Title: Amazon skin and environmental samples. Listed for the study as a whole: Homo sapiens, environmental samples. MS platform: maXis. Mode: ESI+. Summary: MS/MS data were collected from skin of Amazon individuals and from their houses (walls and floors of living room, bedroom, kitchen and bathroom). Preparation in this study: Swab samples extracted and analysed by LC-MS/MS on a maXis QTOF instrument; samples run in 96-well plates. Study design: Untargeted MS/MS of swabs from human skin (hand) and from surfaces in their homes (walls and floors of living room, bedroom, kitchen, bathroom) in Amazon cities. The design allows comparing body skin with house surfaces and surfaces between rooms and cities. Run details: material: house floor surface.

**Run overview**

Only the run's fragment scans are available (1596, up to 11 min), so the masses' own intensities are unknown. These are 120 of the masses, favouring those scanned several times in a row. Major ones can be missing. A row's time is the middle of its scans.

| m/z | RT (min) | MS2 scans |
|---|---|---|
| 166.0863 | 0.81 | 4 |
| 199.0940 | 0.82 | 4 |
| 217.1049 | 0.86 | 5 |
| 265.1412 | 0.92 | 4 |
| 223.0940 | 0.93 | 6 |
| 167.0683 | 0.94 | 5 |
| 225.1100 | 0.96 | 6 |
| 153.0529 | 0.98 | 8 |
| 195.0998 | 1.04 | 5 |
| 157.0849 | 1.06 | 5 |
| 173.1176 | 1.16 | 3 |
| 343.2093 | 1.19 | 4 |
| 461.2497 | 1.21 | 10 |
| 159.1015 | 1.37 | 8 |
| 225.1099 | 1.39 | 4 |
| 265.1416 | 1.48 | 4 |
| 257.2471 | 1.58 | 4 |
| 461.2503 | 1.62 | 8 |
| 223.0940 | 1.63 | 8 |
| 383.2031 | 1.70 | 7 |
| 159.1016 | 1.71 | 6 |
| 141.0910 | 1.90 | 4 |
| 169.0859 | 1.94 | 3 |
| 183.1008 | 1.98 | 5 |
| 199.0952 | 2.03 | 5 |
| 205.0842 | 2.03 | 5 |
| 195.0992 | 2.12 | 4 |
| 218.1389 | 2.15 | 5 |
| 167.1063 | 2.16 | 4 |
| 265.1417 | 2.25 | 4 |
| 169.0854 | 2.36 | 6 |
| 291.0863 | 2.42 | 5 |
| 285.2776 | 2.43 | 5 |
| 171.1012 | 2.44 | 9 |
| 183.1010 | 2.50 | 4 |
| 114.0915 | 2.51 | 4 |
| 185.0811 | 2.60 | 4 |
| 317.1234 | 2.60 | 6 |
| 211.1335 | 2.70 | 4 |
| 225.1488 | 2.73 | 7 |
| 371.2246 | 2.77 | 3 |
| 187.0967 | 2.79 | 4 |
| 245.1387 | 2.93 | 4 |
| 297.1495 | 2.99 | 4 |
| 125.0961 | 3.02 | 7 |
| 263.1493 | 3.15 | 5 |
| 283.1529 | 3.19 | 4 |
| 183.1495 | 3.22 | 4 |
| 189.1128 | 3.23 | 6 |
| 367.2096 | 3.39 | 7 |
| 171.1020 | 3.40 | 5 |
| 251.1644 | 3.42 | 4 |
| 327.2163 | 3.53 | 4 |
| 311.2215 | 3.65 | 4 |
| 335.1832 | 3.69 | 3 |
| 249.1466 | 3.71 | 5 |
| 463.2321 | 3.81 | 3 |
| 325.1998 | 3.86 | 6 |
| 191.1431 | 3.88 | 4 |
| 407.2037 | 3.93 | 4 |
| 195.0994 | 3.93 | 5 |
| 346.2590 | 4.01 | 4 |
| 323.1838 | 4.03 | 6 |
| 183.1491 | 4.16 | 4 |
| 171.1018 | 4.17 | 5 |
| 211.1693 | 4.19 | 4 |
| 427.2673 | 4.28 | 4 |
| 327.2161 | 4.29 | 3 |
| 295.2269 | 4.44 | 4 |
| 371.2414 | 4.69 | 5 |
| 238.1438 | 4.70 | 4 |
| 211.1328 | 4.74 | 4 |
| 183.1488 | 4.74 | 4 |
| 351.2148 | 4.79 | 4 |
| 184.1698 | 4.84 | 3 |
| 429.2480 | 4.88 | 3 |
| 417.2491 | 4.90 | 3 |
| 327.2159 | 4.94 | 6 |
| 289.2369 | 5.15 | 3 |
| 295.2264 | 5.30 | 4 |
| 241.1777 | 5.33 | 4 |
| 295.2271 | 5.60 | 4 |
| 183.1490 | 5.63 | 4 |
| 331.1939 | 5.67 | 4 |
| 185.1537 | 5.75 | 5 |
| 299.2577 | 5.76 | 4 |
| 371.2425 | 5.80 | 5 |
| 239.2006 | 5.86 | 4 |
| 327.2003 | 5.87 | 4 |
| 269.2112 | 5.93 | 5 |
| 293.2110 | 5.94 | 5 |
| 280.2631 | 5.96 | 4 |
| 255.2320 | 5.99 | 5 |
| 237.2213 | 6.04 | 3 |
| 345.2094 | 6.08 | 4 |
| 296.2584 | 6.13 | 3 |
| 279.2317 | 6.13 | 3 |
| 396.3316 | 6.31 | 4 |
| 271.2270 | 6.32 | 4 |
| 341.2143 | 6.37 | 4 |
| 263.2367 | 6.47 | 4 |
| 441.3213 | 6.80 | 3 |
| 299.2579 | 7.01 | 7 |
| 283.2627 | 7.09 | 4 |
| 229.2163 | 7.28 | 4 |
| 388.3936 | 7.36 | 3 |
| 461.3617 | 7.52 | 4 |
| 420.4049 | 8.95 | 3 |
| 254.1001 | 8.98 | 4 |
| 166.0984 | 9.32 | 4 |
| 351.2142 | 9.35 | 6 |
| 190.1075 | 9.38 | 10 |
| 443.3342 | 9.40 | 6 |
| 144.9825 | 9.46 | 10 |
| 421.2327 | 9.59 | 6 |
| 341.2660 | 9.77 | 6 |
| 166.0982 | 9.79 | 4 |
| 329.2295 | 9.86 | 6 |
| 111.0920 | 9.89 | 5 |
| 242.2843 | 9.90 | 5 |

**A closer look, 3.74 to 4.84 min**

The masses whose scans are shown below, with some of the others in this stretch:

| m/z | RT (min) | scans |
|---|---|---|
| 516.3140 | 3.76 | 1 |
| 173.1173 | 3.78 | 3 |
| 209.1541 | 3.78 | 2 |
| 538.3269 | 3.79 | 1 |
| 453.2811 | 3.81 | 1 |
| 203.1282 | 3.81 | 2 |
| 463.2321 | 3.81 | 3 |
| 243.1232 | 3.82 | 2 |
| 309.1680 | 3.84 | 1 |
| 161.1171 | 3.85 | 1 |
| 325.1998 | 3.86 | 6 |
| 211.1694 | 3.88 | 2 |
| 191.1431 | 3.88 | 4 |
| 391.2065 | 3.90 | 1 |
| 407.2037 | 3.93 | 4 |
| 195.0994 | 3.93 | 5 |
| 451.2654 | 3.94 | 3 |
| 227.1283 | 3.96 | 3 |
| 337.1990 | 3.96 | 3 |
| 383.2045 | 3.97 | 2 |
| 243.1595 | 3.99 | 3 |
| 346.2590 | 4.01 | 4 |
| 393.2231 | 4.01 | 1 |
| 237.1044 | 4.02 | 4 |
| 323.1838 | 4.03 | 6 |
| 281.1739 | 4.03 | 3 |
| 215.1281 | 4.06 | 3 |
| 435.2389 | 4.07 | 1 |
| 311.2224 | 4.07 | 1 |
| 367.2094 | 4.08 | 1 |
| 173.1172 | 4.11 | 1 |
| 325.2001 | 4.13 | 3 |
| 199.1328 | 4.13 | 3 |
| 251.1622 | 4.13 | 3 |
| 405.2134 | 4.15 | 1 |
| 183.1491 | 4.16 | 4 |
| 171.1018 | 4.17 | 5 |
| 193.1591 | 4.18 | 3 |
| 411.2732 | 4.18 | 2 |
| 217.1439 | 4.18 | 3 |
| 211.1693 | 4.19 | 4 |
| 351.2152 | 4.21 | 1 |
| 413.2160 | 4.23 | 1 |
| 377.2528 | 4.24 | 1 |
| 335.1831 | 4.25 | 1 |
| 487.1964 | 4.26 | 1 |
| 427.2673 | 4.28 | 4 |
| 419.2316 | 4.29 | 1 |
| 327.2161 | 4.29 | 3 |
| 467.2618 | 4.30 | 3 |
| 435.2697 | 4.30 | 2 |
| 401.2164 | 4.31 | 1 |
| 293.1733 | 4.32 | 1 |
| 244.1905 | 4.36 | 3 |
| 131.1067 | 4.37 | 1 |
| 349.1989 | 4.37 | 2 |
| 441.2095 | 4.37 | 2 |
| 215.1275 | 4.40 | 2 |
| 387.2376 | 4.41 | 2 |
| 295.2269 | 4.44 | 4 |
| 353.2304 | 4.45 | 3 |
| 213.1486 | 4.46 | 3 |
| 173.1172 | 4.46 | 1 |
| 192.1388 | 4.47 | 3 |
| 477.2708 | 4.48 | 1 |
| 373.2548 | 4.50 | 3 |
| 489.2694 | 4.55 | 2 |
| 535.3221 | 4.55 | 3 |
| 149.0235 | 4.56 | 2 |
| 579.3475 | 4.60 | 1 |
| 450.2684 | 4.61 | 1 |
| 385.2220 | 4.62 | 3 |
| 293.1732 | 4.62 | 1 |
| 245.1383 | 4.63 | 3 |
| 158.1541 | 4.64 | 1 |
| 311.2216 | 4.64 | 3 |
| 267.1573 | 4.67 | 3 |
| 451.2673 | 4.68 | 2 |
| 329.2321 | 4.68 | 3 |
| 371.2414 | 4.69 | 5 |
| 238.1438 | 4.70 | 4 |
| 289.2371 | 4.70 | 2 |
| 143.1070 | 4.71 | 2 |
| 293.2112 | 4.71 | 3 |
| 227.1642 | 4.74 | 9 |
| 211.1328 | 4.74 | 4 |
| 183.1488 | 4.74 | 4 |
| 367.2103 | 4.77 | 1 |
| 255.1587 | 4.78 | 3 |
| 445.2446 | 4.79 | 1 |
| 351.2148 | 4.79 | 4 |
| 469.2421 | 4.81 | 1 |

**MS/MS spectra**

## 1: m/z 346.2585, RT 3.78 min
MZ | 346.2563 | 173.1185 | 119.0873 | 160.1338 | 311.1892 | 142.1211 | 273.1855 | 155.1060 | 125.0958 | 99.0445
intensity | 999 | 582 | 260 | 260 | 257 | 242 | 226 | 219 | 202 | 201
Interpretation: Best ion formula, uncertain: C18H36NO5+.

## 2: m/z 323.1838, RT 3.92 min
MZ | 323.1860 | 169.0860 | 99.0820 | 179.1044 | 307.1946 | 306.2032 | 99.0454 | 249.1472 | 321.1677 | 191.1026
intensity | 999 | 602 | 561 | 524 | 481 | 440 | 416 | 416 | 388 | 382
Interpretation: Best ion formula, uncertain: C18H27O5+. This scan alone may not settle the call. Much of the strong signal is not assigned to this ion.

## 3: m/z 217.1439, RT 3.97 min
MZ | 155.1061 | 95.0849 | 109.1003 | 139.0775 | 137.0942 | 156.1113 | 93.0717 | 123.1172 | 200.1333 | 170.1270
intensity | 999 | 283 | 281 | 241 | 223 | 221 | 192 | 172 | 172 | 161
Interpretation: Best ion formula, uncertain: C11H21O4+. Much of the strong signal is not assigned to this ion.

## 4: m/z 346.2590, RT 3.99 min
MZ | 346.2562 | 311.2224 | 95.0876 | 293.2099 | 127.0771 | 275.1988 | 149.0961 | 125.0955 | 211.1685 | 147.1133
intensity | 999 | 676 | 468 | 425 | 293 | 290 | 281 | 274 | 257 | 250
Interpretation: Best ion formula, uncertain: C18H36NO5+. Much of the strong signal is not assigned to this ion.

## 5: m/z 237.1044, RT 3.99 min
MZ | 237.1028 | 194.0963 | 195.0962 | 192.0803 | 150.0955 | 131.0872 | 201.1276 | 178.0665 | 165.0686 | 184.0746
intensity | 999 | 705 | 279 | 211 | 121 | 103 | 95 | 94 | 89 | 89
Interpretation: Precursor loses HCl to 201.1276.

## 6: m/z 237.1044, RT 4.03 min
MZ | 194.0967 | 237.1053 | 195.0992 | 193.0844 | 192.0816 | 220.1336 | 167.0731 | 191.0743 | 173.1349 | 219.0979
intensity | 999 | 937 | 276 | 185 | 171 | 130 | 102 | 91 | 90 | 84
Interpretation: Precursor loses CH3NO to 192.0816.

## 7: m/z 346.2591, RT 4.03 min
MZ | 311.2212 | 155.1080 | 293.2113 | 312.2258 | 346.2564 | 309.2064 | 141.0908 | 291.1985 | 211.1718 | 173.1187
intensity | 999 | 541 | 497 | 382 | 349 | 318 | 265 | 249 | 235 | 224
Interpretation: Best ion formula, uncertain: C18H36NO5+.

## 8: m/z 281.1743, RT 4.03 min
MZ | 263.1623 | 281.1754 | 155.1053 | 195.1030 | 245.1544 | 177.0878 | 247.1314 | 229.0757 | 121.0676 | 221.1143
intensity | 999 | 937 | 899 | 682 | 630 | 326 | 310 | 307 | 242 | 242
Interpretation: Composition C16H25O4+; not identified further. This scan alone may not settle the call.

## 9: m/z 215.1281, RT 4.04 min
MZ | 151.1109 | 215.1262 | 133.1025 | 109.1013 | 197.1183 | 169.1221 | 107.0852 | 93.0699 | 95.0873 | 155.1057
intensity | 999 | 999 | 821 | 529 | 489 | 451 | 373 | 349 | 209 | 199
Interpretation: C11H19O4+; most likely C11H18O4 as [M+H]+. No structure assigned.

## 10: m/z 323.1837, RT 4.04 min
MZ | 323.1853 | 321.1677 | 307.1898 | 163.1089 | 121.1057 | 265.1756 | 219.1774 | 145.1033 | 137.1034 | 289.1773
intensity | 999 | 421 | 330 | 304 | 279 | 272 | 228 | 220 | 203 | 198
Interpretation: Best ion formula, uncertain: C18H27O5+. This scan alone may not settle the call.

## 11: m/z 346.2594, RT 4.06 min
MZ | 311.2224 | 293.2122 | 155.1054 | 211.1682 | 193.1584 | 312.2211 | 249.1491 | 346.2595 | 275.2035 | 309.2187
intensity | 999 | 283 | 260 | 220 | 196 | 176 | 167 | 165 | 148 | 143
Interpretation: C18H36NO5+; most likely C18H32O5 as [M+NH4]+. No structure assigned.

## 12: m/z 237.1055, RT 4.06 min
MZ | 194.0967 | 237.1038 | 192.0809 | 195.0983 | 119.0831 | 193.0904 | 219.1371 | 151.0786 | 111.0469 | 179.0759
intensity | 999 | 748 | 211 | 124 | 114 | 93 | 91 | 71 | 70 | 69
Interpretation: No annotation.

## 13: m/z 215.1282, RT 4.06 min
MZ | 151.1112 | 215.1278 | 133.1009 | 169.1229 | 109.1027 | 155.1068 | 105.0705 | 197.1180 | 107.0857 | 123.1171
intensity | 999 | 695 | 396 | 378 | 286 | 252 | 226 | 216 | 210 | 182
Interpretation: C11H19O4+; most likely C11H18O4 as [M+H]+. No structure assigned. (p = 0.87).
Annotated peaks: 105.0705 C8H9+; 107.0857 C8H11+; 123.1171 C9H15+ (C2H4O4 lost); 133.1009 C10H13+; 151.1112 C10H15O+ (CH2O2 + H2O lost); 155.1068 C9H15O2+ (C2H4O2 lost); 169.1229 C10H17O2+ (CH2O2 lost); 197.1180 C11H17O3+ (H2O lost); 215.1278 C11H19O4+ precursor

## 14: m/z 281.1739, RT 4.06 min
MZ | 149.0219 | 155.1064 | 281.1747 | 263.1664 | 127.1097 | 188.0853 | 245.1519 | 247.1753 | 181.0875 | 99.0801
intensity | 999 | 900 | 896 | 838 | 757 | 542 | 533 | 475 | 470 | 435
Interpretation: Best ion formula, uncertain: C16H25O4+. Much of the strong signal is not assigned to this ion.

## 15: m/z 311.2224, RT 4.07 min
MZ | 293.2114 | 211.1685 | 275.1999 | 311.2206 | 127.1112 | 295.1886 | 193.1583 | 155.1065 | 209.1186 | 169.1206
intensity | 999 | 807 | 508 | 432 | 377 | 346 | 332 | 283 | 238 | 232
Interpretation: Elutes with scan 11, and together they fit one molecule, C18H32O5, as [M+NH4]+ there and [M+H-H2O]+ here. That would make the ion C18H31O4+.
Annotated peaks: 127.1112 C8H15O+; 155.1065 C9H15O2+; 193.1583 C13H21O+; 209.1186 C12H17O3+; 211.1685 C13H23O2+; 275.1999 C18H27O2+ (2 H2O lost); 293.2114 C18H29O3+ (H2O lost); 295.1886 C17H27O4+ (CH4 lost)

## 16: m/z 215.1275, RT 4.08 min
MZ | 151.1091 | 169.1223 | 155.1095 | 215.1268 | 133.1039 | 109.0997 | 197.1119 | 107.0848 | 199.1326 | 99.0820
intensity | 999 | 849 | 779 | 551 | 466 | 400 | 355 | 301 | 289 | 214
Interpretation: Best ion formula, uncertain: C11H19O4+. Much of the strong signal is not assigned to this ion.

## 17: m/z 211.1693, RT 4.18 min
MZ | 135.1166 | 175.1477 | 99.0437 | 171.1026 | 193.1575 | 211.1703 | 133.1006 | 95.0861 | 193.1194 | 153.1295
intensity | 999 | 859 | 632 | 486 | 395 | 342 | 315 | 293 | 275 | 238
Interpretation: Composition C13H23O2+; not identified further. (p = 0.99).
Annotated peaks: 95.0861 C7H11+; 99.0437 C5H7O2+; 133.1006 C10H13+; 135.1166 C10H15+ (C3H8O2 lost); 175.1477 C13H19+ (2 H2O lost); 193.1575 C13H21O+ (H2O lost); 211.1703 C13H23O2+ precursor

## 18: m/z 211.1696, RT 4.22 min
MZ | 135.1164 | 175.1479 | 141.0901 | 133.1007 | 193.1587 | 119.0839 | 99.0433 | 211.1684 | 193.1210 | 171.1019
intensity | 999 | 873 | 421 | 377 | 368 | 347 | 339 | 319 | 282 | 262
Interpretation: Composition C13H23O2+; not identified further. (p = 0.99).
Possible structures for C13H22O2 [M+H]+ (probability): Octahydro-2,5,5,8a-tetramethyl-7H-1-benzopyran-7-one, CC1CCC2C(C)(C)CC(=O)CC2(C)O1 (13%); 2,6,6,10-tetramethyl-1-oxaspiro[4.5]decan-9-one, CC1CCC2(O1)C(C)C(=O)CCC2(C)C (3%); other (84%)
Annotated peaks: 99.0433 C5H7O2+; 133.1007 C10H13+; 135.1164 C10H15+ (C3H8O2 lost); 141.0901 C8H13O2+ (C5H10 lost); 175.1479 C13H19+ (2 H2O lost); 193.1587 C13H21O+ (H2O lost); 211.1684 C13H23O2+ precursor

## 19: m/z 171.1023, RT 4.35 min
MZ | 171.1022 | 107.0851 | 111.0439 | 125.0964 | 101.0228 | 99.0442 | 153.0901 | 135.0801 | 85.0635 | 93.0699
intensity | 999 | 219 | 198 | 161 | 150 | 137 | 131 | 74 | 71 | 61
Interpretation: Composition C9H15O3+; not identified further. (p = 1.00).
Annotated peaks: 93.0699 C7H9+ (C2H6O3 lost); 99.0442 C5H7O2+ (C4H8O lost); 101.0228 C4H5O3+ (C5H10 lost); 107.0851 C8H11+ (CH2O2 + H2O lost); 111.0439 C6H7O2+ (C3H8O lost); 125.0964 C8H13O+ (CH2O2 lost); 135.0801 C9H11O+ (2 H2O lost); 153.0901 C9H13O2+ (H2O lost); 171.1022 C9H15O3+ precursor

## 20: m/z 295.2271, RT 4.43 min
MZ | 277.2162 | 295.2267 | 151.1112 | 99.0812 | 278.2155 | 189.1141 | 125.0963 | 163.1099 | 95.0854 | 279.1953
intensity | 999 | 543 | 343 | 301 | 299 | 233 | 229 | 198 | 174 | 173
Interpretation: Composition C18H31O3+; not identified further. (p = 1.00).
Annotated peaks: 95.0854 C7H11+; 99.0812 C6H11O+; 125.0963 C8H13O+; 151.1112 C10H15O+; 277.2162 C18H29O2+ (H2O lost); 279.1953 C17H27O3+ (CH4 lost); 295.2267 C18H31O3+ precursor

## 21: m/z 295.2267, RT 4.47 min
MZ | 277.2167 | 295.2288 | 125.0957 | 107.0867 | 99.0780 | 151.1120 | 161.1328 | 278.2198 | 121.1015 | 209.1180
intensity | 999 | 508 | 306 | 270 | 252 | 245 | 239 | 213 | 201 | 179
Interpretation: Composition C18H31O3+; not identified further. (p = 0.99).
Annotated peaks: 121.1015 C9H13+; 125.0957 C8H13O+; 151.1120 C10H15O+; 161.1328 C12H17+; 209.1180 C12H17O3+ (C6H14 lost); 277.2167 C18H29O2+ (H2O lost); 295.2288 C18H31O3+ precursor

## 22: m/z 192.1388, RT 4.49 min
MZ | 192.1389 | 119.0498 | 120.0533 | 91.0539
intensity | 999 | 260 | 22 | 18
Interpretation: Composition C12H18NO+; not identified further. (p = 1.00). Class: Benzene and substituted derivatives.
Annotated peaks: 91.0539 C7H7+; 119.0498 C8H7O+ (C4H11N lost); 192.1389 C12H18NO+ precursor

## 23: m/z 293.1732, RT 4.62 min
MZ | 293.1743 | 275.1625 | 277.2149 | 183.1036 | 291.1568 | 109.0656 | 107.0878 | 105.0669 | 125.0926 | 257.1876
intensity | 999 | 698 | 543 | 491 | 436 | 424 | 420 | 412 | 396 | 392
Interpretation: Best ion formula, uncertain: C15H26NaO4+.

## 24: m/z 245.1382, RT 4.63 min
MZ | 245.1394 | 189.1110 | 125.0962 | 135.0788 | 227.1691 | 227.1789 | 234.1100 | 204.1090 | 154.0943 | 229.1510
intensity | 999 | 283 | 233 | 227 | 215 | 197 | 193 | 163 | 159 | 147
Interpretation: Best ion formula, uncertain: C12H21O5+. Possibly formed in the source. Much of the strong signal is not assigned to this ion.

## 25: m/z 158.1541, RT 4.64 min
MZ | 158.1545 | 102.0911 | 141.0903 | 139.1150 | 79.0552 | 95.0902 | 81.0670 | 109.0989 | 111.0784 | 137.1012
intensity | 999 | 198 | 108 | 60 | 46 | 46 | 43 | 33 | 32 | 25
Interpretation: C9H20NO+; most likely C9H19NO as [M+H]+. No structure assigned.

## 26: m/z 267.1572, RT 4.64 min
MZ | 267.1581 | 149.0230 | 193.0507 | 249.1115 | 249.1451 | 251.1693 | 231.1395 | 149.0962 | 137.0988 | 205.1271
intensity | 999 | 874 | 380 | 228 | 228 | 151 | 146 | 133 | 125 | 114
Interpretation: Best ion formula, uncertain: C13H24NaO4+. This scan alone may not settle the call. Much of the strong signal is not assigned to this ion.

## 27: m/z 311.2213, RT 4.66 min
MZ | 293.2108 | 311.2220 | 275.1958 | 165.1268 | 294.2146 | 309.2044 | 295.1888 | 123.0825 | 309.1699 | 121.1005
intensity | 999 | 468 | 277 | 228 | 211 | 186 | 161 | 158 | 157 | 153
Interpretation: Composition C18H31O4+; not identified further. (p = 0.91).
Annotated peaks: 121.1005 C9H13+; 165.1268 C11H17O+; 293.2108 C18H29O3+ (H2O lost); 295.1888 C17H27O4+ (CH4 lost); 311.2220 C18H31O4+ precursor

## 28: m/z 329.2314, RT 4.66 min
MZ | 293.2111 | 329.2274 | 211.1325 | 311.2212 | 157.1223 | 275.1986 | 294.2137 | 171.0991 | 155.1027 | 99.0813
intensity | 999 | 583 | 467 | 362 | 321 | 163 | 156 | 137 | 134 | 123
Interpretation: Formula candidates: C18H33O5+ 0.88. The first would be C18H32O5 as [M+H]+. If C18H33O5+: peaks explained: 311.2212 C18H31O4+, 293.2111 C18H29O3+, 211.1325 C12H19O3+, 157.1223 C9H17O2+, 99.0813 C6H11O+. Precursor loses H2O to 311.2212, 2 H2O to 293.2111, 3 H2O to 275.1986.

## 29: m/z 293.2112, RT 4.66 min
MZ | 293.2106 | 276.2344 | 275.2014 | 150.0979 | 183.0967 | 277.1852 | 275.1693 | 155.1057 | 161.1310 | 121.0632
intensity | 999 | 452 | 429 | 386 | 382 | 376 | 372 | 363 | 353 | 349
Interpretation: Best ion formula, uncertain: C18H29O3+. Much of the strong signal is not assigned to this ion.

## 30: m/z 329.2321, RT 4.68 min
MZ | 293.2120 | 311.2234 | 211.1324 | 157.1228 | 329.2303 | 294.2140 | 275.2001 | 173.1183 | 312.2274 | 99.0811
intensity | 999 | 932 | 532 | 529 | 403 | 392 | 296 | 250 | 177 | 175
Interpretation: C18H33O5+; most likely C18H32O5 as [M+H]+. No structure assigned. (p = 0.82).
Annotated peaks: 99.0811 C6H11O+; 157.1228 C9H17O2+; 173.1183 C9H17O3+; 211.1324 C12H19O3+; 275.2001 C18H27O2+ (3 H2O lost); 293.2120 C18H29O3+ (2 H2O lost); 311.2234 C18H31O4+ (H2O lost); 329.2303 C18H33O5+ precursor

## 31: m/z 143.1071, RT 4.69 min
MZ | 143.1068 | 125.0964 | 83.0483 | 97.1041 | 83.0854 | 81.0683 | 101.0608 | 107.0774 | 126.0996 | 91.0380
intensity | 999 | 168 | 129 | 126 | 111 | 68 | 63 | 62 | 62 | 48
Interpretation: Composition C8H15O2+; not identified further. (p = 1.00).
Annotated peaks: 83.0483 C5H7O+ (C3H8O lost); 83.0854 C6H11+ (C2H4O2 lost); 125.0964 C8H13O+ (H2O lost); 143.1068 C8H15O2+ precursor

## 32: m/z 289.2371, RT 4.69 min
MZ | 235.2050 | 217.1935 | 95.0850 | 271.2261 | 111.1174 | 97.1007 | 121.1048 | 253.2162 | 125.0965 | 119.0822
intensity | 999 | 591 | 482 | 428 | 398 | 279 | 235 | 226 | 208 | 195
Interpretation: Composition C16H33O4+; not identified further.

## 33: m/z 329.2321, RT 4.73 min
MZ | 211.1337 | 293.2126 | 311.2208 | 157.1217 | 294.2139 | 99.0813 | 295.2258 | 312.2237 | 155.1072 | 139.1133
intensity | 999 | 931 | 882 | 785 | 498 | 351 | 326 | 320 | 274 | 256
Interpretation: C18H33O5+; most likely C18H32O5 as [M+H]+. No structure assigned. (p = 0.82).
Annotated peaks: 99.0813 C6H11O+; 155.1072 C9H15O2+; 157.1217 C9H17O2+; 211.1337 C12H19O3+; 293.2126 C18H29O3+ (2 H2O lost); 311.2208 C18H31O4+ (H2O lost)

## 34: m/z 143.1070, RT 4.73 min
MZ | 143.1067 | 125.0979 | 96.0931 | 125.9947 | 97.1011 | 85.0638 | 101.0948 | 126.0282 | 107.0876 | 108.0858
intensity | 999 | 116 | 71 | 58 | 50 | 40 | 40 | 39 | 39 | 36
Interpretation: C8H15O2+; most likely C8H14O2 as [M+H]+. No structure assigned.

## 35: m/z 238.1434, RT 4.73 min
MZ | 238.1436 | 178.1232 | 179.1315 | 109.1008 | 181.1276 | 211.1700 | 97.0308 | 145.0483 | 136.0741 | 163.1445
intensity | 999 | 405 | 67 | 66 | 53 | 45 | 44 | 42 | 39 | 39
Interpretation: Best ion formula, uncertain: C13H20NO3+. (p = 0.80).
Annotated peaks: 109.1008 C8H13+; 178.1232 C11H16NO+ (C2H4O2 lost); 179.1315 C11H17NO+•; 238.1436 C13H20NO3+ precursor

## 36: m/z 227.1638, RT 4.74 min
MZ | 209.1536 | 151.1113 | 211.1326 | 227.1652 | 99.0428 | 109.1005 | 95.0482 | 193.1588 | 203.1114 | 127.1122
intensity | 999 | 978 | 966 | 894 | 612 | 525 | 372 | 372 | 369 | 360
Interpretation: Composition C13H23O3+; not identified further. (p = 0.99).
Annotated peaks: 95.0482 C6H7O+; 109.1005 C8H13+; 127.1122 C8H15O+; 151.1113 C10H15O+ (C3H8O2 lost); 209.1536 C13H21O2+ (H2O lost); 211.1326 C12H19O3+ (CH4 lost); 227.1652 C13H23O3+ precursor

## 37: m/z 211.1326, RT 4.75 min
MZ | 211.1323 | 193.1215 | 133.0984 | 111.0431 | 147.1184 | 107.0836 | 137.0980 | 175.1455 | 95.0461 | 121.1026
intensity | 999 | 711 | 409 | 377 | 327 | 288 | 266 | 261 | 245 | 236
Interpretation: Composition C12H19O3+; not identified further. Much of the strong signal is not assigned to this ion.

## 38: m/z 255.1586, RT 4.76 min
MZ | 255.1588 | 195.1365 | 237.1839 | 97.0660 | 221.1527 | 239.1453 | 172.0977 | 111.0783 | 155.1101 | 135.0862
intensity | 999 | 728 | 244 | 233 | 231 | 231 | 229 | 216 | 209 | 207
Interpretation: Composition C14H23O4+; not identified further. This scan alone may not settle the call. Much of the strong signal is not assigned to this ion.

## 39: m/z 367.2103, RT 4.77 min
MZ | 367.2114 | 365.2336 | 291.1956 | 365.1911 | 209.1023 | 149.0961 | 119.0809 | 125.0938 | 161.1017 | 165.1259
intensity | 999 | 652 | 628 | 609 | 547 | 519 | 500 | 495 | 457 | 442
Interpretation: Best ion formula, uncertain: C20H31O6+. This scan alone may not settle the call. Much of the strong signal is not assigned to this ion.

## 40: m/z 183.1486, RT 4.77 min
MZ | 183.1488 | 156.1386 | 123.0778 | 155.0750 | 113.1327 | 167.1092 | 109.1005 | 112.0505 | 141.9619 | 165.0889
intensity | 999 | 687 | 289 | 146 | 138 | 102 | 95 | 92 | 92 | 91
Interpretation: Best ion formula, uncertain: C10H19N2O+. This scan alone may not settle the call.

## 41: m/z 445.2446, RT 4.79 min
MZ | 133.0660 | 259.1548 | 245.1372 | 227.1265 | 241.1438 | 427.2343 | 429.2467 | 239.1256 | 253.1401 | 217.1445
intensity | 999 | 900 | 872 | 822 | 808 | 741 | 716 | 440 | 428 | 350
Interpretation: Precursor loses H2O to 427.2343.

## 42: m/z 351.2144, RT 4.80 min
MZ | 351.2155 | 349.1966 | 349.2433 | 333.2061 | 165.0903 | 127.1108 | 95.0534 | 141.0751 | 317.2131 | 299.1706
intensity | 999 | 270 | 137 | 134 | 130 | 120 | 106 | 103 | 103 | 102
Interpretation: Best ion formula, uncertain: C20H31O5+. This scan alone may not settle the call.

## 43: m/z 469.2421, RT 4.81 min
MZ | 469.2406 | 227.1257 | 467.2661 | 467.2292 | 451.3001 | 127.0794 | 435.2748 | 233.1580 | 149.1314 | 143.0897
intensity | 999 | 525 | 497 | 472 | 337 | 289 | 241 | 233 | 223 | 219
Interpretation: Best ion formula, uncertain: C22H38NaO9+. Another ion of the same compound would help confirm this.

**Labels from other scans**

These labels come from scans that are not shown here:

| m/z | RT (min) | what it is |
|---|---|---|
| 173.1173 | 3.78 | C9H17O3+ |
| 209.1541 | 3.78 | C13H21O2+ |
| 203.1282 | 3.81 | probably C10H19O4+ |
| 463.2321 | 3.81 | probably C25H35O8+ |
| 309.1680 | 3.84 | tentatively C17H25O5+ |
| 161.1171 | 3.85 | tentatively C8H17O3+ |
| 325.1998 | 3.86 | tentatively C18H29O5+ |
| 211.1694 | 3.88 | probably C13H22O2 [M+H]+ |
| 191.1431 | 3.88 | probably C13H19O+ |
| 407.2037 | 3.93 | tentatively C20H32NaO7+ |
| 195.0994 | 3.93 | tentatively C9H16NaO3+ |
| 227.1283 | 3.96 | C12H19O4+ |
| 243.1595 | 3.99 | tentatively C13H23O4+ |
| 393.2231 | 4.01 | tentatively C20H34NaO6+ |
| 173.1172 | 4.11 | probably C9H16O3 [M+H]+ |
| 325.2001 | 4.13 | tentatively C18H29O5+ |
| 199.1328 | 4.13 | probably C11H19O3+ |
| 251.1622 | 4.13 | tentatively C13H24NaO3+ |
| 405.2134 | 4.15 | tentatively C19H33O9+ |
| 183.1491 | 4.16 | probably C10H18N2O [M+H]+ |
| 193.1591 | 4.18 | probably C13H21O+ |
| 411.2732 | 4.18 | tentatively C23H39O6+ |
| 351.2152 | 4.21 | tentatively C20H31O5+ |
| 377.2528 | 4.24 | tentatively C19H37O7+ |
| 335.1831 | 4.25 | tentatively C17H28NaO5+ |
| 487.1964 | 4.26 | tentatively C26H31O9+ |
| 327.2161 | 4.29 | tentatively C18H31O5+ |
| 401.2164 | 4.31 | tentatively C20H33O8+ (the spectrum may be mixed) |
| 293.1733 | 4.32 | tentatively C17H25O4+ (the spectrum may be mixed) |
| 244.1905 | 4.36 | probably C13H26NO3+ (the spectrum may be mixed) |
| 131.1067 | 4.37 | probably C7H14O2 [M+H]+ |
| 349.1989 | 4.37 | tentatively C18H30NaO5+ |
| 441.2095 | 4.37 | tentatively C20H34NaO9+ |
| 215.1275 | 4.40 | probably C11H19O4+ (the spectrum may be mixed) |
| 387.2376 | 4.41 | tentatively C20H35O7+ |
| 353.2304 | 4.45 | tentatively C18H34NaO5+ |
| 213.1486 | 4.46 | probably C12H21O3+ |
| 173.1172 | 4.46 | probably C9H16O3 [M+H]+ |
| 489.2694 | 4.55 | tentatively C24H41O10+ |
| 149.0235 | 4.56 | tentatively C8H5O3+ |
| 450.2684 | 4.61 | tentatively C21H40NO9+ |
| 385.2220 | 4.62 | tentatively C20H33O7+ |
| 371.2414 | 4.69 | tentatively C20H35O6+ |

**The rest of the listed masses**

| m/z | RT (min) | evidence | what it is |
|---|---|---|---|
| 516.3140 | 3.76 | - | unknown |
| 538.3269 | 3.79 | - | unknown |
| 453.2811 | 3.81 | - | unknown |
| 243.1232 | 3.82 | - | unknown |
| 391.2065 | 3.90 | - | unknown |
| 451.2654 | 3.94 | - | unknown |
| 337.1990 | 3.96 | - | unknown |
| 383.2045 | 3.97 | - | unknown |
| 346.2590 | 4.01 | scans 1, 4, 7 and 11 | probably C18H32O5 [M+NH4]+ |
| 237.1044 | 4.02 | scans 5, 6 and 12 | unknown |
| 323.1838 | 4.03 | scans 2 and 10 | tentatively C18H27O5+ (the spectrum may be mixed) |
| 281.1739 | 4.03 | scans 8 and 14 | probably C16H25O4+ |
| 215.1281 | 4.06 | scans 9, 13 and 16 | probably C11H18O4 [M+H]+ |
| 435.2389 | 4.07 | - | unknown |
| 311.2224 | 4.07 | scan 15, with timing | probably [M+H-H2O]+ of the molecule that gives 346.2590 (C18H32O5) |
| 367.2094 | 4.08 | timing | probably [2M+Na]+ of the molecule that gives 173.1172 (C9H16O3) |
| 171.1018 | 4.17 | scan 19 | C9H15O3+ |
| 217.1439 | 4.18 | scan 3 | tentatively C11H21O4+ (the spectrum may be mixed) |
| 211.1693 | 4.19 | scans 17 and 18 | C13H23O2+ |
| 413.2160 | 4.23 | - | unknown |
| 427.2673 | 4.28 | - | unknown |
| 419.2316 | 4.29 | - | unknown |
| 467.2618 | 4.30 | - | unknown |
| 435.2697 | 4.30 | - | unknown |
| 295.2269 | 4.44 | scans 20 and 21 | C18H31O3+ |
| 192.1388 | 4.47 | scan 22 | C12H18NO+ |
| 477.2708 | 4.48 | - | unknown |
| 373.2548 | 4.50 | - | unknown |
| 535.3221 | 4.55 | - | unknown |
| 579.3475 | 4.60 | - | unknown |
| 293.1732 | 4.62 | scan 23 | tentatively C15H26NaO4+ |
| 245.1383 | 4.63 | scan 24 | tentatively C12H21O5+ (the spectrum may be mixed) |
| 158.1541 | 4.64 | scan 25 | probably C9H19NO [M+H]+ |
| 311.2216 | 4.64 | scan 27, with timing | probably [M+H-H2O]+ of the molecule that gives 329.2321 (C18H32O5) |
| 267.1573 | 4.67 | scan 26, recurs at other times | tentatively C13H24NaO4+ (the spectrum may be mixed) (perhaps background, or a peak's tail) |
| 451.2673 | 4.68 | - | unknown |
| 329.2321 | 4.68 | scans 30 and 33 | probably C18H32O5 [M+H]+ |
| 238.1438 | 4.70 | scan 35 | tentatively C13H20NO3+ |
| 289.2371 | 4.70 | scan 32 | probably C16H33O4+ |
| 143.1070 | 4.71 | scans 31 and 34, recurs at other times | probably C8H14O2 [M+H]+ (perhaps background, or a peak's tail) |
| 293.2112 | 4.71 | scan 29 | tentatively C18H29O3+ (the spectrum may be mixed) |
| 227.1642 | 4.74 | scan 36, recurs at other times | C13H23O3+ (perhaps background, or a peak's tail) |
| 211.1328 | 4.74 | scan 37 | probably C12H19O3+ (the spectrum may be mixed) |
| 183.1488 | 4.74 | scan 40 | tentatively C10H19N2O+ |
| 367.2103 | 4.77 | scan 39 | tentatively C20H31O6+ (the spectrum may be mixed) |
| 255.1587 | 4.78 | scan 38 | probably C14H23O4+ (the spectrum may be mixed) |
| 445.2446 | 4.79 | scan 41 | unknown |
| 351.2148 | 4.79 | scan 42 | tentatively C20H31O5+ |
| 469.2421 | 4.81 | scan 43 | tentatively C22H38NaO9+ |

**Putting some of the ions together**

- At 4.01 min, 2 masses probably come from one molecule, C18H32O5: 346.2590 [M+NH4]+ and 311.2224 [M+H-H2O]+.
- At 4.11 min, 2 masses probably come from one molecule, C9H16O3: 173.1172 [M+H]+ and 367.2094 [2M+Na]+.
- At 4.68 min, 2 masses probably come from one molecule, C18H32O5: 329.2321 [M+H]+ and 311.2216 [M+H-H2O]+.